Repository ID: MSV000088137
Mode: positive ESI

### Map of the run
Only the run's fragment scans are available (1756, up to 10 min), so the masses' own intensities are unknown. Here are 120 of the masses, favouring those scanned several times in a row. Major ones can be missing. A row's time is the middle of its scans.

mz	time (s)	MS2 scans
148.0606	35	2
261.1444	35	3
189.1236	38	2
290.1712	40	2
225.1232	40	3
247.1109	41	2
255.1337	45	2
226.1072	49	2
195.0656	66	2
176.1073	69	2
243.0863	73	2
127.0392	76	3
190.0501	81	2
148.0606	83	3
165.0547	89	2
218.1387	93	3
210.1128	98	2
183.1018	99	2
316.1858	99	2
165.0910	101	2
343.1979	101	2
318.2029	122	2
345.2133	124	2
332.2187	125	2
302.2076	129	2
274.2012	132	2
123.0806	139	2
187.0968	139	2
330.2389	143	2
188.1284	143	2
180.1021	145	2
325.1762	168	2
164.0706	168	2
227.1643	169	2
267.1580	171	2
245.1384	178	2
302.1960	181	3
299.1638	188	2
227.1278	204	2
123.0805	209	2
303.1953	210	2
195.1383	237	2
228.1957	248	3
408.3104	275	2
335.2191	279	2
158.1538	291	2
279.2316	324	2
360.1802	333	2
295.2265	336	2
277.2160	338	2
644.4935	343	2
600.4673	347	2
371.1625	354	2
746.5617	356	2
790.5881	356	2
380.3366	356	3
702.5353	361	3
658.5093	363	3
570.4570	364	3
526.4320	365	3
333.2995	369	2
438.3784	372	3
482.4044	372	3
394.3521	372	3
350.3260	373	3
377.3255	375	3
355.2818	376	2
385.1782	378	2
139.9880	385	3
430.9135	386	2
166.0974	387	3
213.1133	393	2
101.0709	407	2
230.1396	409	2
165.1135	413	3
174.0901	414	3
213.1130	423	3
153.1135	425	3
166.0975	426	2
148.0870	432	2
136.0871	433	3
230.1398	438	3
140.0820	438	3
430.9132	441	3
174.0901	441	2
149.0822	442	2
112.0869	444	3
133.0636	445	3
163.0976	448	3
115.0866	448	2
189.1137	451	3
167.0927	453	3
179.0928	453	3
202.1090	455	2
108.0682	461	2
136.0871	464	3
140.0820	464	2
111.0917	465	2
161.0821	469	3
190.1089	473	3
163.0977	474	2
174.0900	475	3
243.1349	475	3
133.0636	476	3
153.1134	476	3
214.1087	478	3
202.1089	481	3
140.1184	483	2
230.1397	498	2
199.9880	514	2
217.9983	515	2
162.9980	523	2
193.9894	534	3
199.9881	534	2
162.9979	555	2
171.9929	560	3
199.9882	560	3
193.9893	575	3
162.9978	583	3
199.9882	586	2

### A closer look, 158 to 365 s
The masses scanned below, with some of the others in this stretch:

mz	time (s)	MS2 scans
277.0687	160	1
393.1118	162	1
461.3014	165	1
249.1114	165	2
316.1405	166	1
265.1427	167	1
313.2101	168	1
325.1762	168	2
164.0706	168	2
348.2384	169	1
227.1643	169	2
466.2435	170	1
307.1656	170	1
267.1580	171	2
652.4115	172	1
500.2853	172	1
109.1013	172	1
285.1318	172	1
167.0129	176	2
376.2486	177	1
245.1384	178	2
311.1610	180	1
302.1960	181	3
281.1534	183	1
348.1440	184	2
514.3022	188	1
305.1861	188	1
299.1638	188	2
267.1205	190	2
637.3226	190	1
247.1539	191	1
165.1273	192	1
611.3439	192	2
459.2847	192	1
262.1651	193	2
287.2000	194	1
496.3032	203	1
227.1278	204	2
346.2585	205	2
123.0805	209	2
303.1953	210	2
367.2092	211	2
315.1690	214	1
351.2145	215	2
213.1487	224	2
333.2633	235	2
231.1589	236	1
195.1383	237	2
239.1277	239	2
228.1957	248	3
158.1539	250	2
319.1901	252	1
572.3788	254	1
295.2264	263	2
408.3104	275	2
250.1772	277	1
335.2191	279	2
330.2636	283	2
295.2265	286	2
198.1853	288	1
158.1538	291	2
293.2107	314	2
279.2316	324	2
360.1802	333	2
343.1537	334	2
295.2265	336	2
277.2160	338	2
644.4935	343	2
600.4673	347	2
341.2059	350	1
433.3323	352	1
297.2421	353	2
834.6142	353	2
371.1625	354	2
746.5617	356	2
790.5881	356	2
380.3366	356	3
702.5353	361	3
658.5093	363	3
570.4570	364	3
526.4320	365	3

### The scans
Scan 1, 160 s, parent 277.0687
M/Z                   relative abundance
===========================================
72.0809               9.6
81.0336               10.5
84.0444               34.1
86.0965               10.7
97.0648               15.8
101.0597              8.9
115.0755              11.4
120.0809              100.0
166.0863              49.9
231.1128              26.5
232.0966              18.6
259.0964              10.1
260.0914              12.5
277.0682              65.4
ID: By mass alone: 115.0755 C6H11O2+, 101.0597 C5H9O2+, 97.0648 C6H9O+, 86.0965 C5H12N+, 84.0444 C4H6NO+, 81.0336 C5H5O+, 72.0809 C4H10N+. Commonly read as 84.0444 (glutamate or glutamine fragment), though other structures fit.

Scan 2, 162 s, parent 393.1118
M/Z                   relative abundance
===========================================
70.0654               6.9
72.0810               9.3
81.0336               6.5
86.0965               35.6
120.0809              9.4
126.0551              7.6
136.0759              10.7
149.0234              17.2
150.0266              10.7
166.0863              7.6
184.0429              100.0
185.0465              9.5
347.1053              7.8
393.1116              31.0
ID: Tentative composition C18H21N2O6S+. (p = 0.68).
Annotated peaks: 70.0654 = C4H8N+; 72.0810 = C4H10N+; 81.0336 = C5H5O+; 86.0965 = C5H12N+; 120.0809 = C8H10N+; 126.0551 = C6H8NO2+; 136.0759 = C8H10NO+; 149.0234 = C8H5O3+; 166.0863 = C9H12NO2+; 184.0429 = C8H10NO2S+; 347.1053 = C17H19N2O4S+ (loss of CH2O2); 393.1116 = C18H21N2O6S+ (precursor)

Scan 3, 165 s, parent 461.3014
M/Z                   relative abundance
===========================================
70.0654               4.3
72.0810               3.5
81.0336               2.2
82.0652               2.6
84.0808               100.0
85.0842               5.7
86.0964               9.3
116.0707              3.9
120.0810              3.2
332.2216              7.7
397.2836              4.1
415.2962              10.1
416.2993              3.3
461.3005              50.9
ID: Precursor loses CH2O2 to 415.2962. Tentative formulas, best first: C26H41N2O5+ 0.81. Top candidate: [M+H]+ of C26H40N2O5. If C26H41N2O5+: assigned product ions: 415.2962 C25H39N2O3+, 332.2216 C20H30NO3+, 86.0964 C5H12N+, 84.0808 C5H10N+, 70.0654 C4H8N+.

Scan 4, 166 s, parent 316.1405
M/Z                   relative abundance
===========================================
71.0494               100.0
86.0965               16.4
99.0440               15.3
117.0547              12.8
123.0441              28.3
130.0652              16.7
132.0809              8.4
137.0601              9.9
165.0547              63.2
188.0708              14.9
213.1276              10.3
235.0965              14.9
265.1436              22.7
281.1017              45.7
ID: By mass alone: 137.0601 C8H9O2+, 132.0809 C9H10N+, 130.0652 C9H8N+, 123.0441 C7H7O2+, 117.0547 C5H9O3+, 99.0440 C5H7O2+, 86.0965 C5H12N+, 71.0494 C4H7O+. Commonly read as 130.0652 (indole methylene), 86.0965 (leucine or isoleucine immonium), though other structures fit.

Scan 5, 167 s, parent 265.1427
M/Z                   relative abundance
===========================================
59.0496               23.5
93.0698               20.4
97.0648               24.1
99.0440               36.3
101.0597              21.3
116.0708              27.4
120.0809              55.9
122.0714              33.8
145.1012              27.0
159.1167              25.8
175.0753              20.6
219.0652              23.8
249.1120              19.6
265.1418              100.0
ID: By mass alone: 159.1167 C12H15+, 145.1012 C11H13+, 122.0714 C6H8N3+, 120.0809 C8H10N+, 116.0708 C5H10NO2+, 101.0597 C5H9O2+, 99.0440 C5H7O2+, 97.0648 C6H9O+, 93.0698 C7H9+, 59.0496 C3H7O+. Commonly read as 120.0809 (phenylalanine immonium), though other structures fit.

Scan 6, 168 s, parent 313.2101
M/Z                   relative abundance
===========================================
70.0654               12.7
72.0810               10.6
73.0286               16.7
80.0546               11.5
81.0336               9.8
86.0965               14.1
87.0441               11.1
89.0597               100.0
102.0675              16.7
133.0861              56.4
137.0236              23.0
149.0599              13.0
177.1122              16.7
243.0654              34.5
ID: By mass alone: 133.0861 C6H13O3+, 89.0597 C4H9O2+, 87.0441 C4H7O2+, 86.0965 C5H12N+, 81.0336 C5H5O+, 73.0286 C3H5O2+, 72.0810 C4H10N+, 70.0654 C4H8N+. Commonly read as 133.0861 (polyethylene glycol unit), 89.0597 (polyethylene glycol unit), though other structures fit.

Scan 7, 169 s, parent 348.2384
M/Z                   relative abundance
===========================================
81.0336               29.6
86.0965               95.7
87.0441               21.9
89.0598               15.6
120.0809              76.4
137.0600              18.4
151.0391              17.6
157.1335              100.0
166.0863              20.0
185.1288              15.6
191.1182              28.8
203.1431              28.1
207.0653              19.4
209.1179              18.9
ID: Tentative composition C17H34NO6+. This ion alone may not settle the call. (p = 0.66).
Annotated peaks: 81.0336 = C5H5O+; 86.0965 = C5H12N+; 87.0441 = C4H7O2+; 89.0598 = C4H9O2+; 120.0809 = C8H10N+; 137.0600 = C8H9O2+; 151.0391 = C8H7O3+; 166.0863 = C9H12NO2+; 203.1431 = C14H19O+

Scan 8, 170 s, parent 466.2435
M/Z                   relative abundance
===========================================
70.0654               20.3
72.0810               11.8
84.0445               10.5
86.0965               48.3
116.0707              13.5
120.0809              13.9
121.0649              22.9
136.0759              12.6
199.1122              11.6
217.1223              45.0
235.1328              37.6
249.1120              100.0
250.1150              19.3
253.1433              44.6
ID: Tentative composition C24H36NO8+. (p = 0.77).
Annotated peaks: 121.0649 = C8H9O+; 199.1122 = C14H15O+; 217.1223 = C14H17O2+; 235.1328 = C14H19O3+; 249.1120 = C14H17O4+; 253.1433 = C14H21O4+

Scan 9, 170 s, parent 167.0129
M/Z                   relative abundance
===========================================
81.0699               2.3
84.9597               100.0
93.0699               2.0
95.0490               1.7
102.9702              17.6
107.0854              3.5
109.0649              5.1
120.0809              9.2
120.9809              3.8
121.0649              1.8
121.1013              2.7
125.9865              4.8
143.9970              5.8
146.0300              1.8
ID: Likely inorganic or metal-containing ion. (p = 0.80)

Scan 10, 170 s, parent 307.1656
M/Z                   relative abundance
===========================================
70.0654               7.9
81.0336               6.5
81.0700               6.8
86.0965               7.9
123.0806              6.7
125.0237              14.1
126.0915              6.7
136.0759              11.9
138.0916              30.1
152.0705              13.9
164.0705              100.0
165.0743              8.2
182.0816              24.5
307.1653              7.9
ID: The ion is C16H23N2O4+. This scan alone may not settle the call. (p = 0.92).
Annotated peaks: 70.0654 = C4H8N+; 81.0336 = C5H5O+; 81.0700 = C6H9+; 86.0965 = C5H12N+; 123.0806 = C8H11O+ (loss of C8H12N2O3); 125.0237 = C6H5O3+ (loss of C10H18N2O); 126.0915 = C7H12NO+ (loss of C9H11NO3); 136.0759 = C8H10NO+ (loss of C8H13NO3); 138.0916 = C8H12NO+ (loss of C8H11NO3); 152.0705 = C8H10NO2+ (loss of C8H13NO2); 164.0705 = C9H10NO2+ (loss of C7H13NO2); 182.0816 = C9H12NO3+ (loss of C7H11NO); 307.1653 = C16H23N2O4+ (precursor)

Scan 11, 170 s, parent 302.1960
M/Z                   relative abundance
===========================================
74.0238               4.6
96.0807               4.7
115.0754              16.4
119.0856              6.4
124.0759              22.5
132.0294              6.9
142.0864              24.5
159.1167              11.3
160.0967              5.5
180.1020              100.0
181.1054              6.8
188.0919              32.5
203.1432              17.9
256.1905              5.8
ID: The ion is C15H28NO5+. This scan alone may not settle the call. (p = 0.92).
Annotated peaks: 74.0238 = C2H4NO2+; 96.0807 = C6H10N+; 115.0754 = C6H11O2+ (loss of C9H17NO3); 119.0856 = C9H11+; 124.0759 = C7H10NO+ (loss of C8H18O4); 132.0294 = C4H6NO4+ (loss of C11H22O); 142.0864 = C7H12NO2+ (loss of C8H16O3); 159.1167 = C12H15+; 160.0967 = C7H14NO3+ (loss of C8H14O2); 188.0919 = C8H14NO4+ (loss of C7H14O); 203.1432 = C14H19O+; 256.1905 = C14H26NO3+ (loss of CH2O2)

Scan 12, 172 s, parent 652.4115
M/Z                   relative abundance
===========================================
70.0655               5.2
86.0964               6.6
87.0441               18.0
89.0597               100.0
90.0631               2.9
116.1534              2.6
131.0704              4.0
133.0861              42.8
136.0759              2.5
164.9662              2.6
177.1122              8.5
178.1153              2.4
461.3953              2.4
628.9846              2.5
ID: [M+NH4]+ of C28H58O15, probably HO-PEG14-OH, OCCOCCOCCOCCOCCOCCOCCOCCOCCOCCOCCOCCOCCOCCO. (p = 0.84). Class: Organooxygen compounds.
Annotated peaks: 87.0441 = C4H7O2+; 89.0597 = C4H9O2+ (piece *CCOCCO); 133.0861 = C6H13O3+ (piece *CCOCCOCCO); 177.1122 = C8H17O4+ (piece *CCOCCOCCOCCO)
Chance of each structure for C28H58O15 [M+NH4]+: 0.84 HO-PEG14-OH, OCCOCCOCCOCCOCCOCCOCCOCCOCCOCCOCCOCCOCCOCCO; 0.16 something else

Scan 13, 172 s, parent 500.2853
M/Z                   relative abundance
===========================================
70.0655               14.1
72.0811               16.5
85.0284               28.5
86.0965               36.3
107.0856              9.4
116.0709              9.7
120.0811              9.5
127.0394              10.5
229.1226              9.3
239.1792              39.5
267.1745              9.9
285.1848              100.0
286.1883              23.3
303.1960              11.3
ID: Tentative composition C25H42NO9+. (p = 0.80).
Annotated peaks: 85.0284 = C4H5O2+; 107.0856 = C8H11+; 127.0394 = C6H7O3+; 229.1226 = C15H17O2+; 239.1792 = C18H23+; 267.1745 = C19H23O+; 303.1960 = C19H27O3+ (loss of C6H15NO6)

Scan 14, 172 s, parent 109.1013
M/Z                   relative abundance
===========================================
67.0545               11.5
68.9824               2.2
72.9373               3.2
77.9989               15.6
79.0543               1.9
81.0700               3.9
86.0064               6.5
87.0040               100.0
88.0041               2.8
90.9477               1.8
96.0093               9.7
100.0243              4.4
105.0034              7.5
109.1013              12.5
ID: The ion is C8H13+. This scan alone may not settle the call. Much of the strong signal is not assigned to this ion.

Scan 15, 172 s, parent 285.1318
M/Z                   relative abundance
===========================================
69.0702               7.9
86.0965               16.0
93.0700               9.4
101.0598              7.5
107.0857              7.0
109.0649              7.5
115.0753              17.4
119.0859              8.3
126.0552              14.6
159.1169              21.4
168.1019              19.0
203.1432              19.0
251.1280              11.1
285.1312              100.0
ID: By mass alone: 159.1169 C12H15+, 126.0552 C6H8NO2+, 119.0859 C9H11+, 115.0753 C6H11O2+, 109.0649 C7H9O+, 107.0857 C8H11+, 101.0598 C5H9O2+, 93.0700 C7H9+, 86.0965 C5H12N+, 69.0702 C5H9+. Commonly read as 86.0965 (leucine or isoleucine immonium), though other structures fit.

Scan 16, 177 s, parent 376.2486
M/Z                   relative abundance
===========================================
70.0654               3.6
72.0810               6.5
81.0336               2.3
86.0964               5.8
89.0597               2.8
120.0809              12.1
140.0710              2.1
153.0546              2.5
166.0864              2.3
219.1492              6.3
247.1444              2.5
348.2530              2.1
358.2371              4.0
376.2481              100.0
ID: Tentative composition C22H34NO4+. (p = 0.59).
Annotated peaks: 70.0654 = C4H8N+; 72.0810 = C4H10N+; 81.0336 = C5H5O+; 86.0964 = C5H12N+; 120.0809 = C8H10N+; 140.0710 = C7H10NO2+; 153.0546 = C8H9O3+; 166.0864 = C9H12NO2+; 348.2530 = C21H34NO3+ (loss of CO); 358.2371 = C22H32NO3+ (loss of H2O); 376.2481 = C22H34NO4+ (precursor)

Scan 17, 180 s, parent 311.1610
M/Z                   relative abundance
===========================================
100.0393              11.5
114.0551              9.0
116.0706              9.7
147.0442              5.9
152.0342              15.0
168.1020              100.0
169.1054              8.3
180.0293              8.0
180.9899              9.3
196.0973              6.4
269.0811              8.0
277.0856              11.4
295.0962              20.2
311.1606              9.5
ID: By mass alone: 168.1020 C9H14NO2+, 116.0706 C5H10NO2+, 114.0551 C5H8NO2+, 100.0393 C4H6NO2+.

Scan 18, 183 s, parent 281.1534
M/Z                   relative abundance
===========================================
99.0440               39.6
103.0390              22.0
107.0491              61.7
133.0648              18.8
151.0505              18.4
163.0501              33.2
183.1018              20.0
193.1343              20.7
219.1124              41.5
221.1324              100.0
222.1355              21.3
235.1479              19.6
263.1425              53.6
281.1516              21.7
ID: Precursor loses H2O to 263.1425, CH2O2 to 235.1479, C2H4O2 to 221.1324. By mass alone: 107.0491 C7H7O+, 103.0390 C4H7O3+, 99.0440 C5H7O2+.

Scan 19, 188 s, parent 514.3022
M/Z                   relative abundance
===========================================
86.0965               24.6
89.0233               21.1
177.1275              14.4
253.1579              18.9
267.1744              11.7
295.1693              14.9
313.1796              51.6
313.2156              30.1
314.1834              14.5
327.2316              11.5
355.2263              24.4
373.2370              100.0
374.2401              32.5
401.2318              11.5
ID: By mass alone: 89.0233 C3H5O3+, 86.0965 C5H12N+. Commonly read as 86.0965 (leucine or isoleucine immonium), though other structures fit.

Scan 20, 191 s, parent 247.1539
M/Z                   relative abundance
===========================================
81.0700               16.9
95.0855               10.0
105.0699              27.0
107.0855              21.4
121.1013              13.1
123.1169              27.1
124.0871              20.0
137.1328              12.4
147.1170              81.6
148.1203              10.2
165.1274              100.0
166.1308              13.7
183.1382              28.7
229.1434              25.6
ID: Likely formula C12H22O5 ([M+H]+, ion C12H23O5+). (p = 0.99).
Annotated peaks: 81.0700 = C6H9+ (loss of C6H14O5); 95.0855 = C7H11+ (loss of C5H12O5); 105.0699 = C8H9+; 107.0855 = C8H11+; 121.1013 = C9H13+; 123.1169 = C9H15+ (loss of C3H8O5); 137.1328 = C10H17+ (loss of C2H6O5); 147.1170 = C11H15+; 165.1274 = C11H17O+; 183.1382 = C11H19O2+ (loss of CH2O2 + H2O); 229.1434 = C12H21O4+ (loss of H2O)
Chance of each structure for C12H22O5 [M+H]+: 0.10 3-hydroxydodecanedioic acid, O=C(O)CCCCCCCCC(O)CC(=O)O; 0.04 5-hydroxydodecanedioic acid, O=C(O)CCCCCCC(O)CCCC(=O)O; 0.04 2-hydroxydodecanedioic acid, O=C(O)CCCCCCCCCC(O)C(=O)O; 0.82 something else

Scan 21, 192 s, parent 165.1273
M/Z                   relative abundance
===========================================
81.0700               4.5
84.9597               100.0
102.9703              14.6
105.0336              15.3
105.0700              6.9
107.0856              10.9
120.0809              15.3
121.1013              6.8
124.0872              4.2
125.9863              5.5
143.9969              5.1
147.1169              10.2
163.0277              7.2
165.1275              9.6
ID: Precursor loses H2O to 147.1169. By mass alone: 147.1169 C11H15+, 121.1013 C9H13+, 120.0809 C8H10N+, 107.0856 C8H11+, 105.0700 C8H9+. Commonly read as 120.0809 (phenylalanine immonium), though other structures fit.

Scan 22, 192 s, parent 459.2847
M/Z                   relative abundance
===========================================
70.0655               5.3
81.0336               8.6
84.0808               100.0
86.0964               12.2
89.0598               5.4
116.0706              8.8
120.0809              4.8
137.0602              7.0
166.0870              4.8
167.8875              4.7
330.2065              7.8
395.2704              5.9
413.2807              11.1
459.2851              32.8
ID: Tentative composition C26H39N2O5+. (p = 0.83).
Annotated peaks: 70.0655 = C4H8N+; 81.0336 = C5H5O+; 84.0808 = C5H10N+; 86.0964 = C5H12N+; 116.0706 = C5H10NO2+; 120.0809 = C8H10N+; 137.0602 = C8H9O2+; 166.0870 = C9H12NO2+; 330.2065 = C20H28NO3+ (loss of C6H11NO2); 395.2704 = C25H35N2O2+ (loss of CH2O2 + H2O); 413.2807 = C25H37N2O3+ (loss of CH2O2); 459.2851 = C26H39N2O5+ (precursor)

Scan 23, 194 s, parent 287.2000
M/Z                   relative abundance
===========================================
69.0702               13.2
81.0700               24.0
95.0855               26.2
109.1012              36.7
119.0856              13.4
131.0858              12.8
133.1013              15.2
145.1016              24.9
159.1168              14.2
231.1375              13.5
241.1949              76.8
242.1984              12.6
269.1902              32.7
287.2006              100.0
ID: Precursor loses H2O to 269.1902, CH2O2 to 241.1949, C4H8 to 231.1375. By mass alone: 159.1168 C12H15+, 145.1016 C11H13+, 133.1013 C10H13+, 131.0858 C10H11+, 119.0856 C9H11+, 109.1012 C8H13+, 95.0855 C7H11+, 81.0700 C6H9+, 69.0702 C5H9+.

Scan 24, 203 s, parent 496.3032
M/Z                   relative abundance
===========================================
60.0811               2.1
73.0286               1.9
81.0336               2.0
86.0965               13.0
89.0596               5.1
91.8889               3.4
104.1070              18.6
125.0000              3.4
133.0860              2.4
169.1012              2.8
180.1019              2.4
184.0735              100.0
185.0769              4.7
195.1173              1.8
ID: Likely the lipid PC 15:0 (C23H46NO8P, [M+H]+). (p = 0.81).
Annotated peaks: 86.0965 = C5H12N+; 89.0596 = C4H9O2+; 104.1070 = C5H14NO+; 184.0735 = C5H15NO4P+

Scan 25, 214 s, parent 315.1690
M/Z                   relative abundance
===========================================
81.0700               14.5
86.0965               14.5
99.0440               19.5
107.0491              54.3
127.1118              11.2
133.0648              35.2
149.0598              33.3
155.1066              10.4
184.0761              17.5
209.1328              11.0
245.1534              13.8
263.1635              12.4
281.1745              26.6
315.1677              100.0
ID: By mass alone: 155.1066 C9H15O2+, 127.1118 C8H15O+, 107.0491 C7H7O+, 99.0440 C5H7O2+, 86.0965 C5H12N+, 81.0700 C6H9+.

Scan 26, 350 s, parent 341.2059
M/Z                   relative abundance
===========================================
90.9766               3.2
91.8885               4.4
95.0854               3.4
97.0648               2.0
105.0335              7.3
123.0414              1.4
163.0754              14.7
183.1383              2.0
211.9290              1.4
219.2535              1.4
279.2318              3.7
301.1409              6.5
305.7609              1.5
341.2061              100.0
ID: By mass alone: 97.0648 C6H9O+, 95.0854 C7H11+.

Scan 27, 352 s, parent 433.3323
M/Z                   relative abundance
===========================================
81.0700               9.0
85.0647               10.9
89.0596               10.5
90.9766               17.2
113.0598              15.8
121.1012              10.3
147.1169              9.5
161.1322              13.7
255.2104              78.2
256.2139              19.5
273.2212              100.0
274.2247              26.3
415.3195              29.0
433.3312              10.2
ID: Likely formula C27H44O4 ([M+H]+, ion C27H45O4+). (p = 0.83).
Annotated peaks: 81.0700 = C6H9+; 85.0647 = C5H9O+; 113.0598 = C6H9O2+; 121.1012 = C9H13+; 147.1169 = C11H15+; 161.1322 = C12H17+; 255.2104 = C19H27+ (loss of C8H18O4); 273.2212 = C19H29O+ (loss of C8H16O3); 415.3195 = C27H43O3+ (loss of H2O); 433.3312 = C27H45O4+ (precursor)

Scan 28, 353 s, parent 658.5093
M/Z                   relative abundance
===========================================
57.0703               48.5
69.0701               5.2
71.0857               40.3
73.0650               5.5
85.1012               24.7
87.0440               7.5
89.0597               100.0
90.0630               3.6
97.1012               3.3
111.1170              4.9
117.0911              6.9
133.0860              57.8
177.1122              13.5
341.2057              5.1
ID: [M+NH4]+ of C33H68O11; a weak lead is C13-Alcohol-10-ethoxylate, CCCCCCCCCCCCCOCCOCCOCCOCCOCCOCCOCCOCCOCCOCCO or something close to it. (p = 0.52). Class: Organooxygen compounds.
Annotated peaks: 57.0703 = C4H9+; 69.0701 = C5H9+; 71.0857 = C5H11+; 73.0650 = C4H9O+; 85.1012 = C6H13+; 87.0440 = C4H7O2+; 89.0597 = C4H9O2+; 111.1170 = C8H15+; 117.0911 = C6H13O2+; 133.0860 = C6H13O3+; 177.1122 = C8H17O4+
Chance of each structure for C33H68O11 [M+NH4]+: 0.38 C13-Alcohol-10-ethoxylate, CCCCCCCCCCCCCOCCOCCOCCOCCOCCOCCOCCOCCOCCOCCO; 0.04 CC(C)CCCCCCCCCCOCCOCCOCCOCCOCCOCCOCCOCCOCCOCCO; 0.58 something else

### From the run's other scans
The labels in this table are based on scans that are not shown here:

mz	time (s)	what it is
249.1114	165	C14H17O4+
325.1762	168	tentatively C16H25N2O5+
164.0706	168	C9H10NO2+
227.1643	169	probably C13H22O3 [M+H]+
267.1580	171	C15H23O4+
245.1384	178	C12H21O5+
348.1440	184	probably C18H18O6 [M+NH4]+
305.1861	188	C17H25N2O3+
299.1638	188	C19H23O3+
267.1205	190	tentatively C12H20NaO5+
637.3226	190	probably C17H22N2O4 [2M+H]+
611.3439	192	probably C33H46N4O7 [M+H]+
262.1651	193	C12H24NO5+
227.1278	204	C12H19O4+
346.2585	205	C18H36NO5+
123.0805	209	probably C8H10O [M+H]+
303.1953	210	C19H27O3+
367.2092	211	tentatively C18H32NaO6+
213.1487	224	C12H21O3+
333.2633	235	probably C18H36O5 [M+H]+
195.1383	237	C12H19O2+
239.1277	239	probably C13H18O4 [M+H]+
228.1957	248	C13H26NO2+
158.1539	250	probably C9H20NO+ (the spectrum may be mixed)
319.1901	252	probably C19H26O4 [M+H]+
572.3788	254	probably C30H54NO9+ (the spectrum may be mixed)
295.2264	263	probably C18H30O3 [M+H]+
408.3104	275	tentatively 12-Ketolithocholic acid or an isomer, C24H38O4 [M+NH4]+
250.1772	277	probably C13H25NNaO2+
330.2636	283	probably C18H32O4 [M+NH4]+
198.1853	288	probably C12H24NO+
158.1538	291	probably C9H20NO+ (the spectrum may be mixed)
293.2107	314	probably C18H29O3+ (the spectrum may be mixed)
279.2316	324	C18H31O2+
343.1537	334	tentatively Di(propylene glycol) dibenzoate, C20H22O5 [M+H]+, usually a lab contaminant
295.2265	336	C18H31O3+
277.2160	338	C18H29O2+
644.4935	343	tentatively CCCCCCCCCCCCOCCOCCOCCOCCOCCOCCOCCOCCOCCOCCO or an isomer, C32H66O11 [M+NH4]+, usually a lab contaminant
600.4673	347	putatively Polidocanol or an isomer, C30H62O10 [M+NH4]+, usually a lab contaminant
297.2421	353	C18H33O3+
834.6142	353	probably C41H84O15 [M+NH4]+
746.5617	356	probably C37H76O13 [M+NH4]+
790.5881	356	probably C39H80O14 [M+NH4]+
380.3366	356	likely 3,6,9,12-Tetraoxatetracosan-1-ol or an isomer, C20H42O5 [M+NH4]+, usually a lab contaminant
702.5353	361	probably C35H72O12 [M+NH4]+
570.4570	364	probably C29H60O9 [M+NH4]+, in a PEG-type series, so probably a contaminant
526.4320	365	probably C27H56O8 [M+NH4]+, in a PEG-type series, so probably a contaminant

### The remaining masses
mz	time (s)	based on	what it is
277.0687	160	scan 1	no label
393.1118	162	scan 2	tentatively C18H21N2O6S+
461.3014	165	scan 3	no label
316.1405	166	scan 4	no label
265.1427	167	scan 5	no label
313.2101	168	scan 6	no label
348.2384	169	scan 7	tentatively C17H34NO6+
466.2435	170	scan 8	tentatively C24H36NO8+
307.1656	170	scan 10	probably C16H23N2O4+
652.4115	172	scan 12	likely HO-PEG14-OH, C28H58O15 [M+NH4]+, usually a lab contaminant
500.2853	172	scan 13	tentatively C25H42NO9+
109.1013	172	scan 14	probably C8H13+ (the spectrum may be mixed)
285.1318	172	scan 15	no label
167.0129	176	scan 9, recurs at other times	probably an inorganic or metal-containing ion (perhaps background, or a peak's tail)
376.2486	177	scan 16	tentatively C22H34NO4+
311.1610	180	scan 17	no label
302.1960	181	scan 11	probably C15H28NO5+
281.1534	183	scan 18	no label
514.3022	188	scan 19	no label
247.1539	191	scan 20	probably C12H22O5 [M+H]+
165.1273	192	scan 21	no label
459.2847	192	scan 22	tentatively C26H39N2O5+
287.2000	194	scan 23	no label
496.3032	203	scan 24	likely PC 15:0, C23H46NO8P [M+H]+
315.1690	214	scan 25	no label
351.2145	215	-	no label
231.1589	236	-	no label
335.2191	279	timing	probably [M+Na]+ of the molecule that gives 330.2636 (C18H32O4)
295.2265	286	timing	probably [M+H-H2O]+ of the molecule that gives 330.2636 (C18H32O4)
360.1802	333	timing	probably [M+NH4]+ of the molecule that gives 343.1537 (tentatively Di(propylene glycol) dibenzoate), usually a lab contaminant
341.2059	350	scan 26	no label
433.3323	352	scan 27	probably C27H44O4 [M+H]+
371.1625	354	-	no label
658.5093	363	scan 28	tentatively C13-Alcohol-10-ethoxylate or an isomer, C33H68O11 [M+NH4]+, usually a lab contaminant

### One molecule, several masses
- At 283 s, 3 masses probably come from one molecule, C18H32O4: 330.2636 [M+NH4]+, 335.2191 [M+Na]+ and 295.2265 [M+H-H2O]+.
- At 334 s, 2 masses probably come from one molecule, tentatively Di(propylene glycol) dibenzoate (C20H22O5), usually a lab contaminant: 343.1537 [M+H]+ and 360.1802 [M+NH4]+.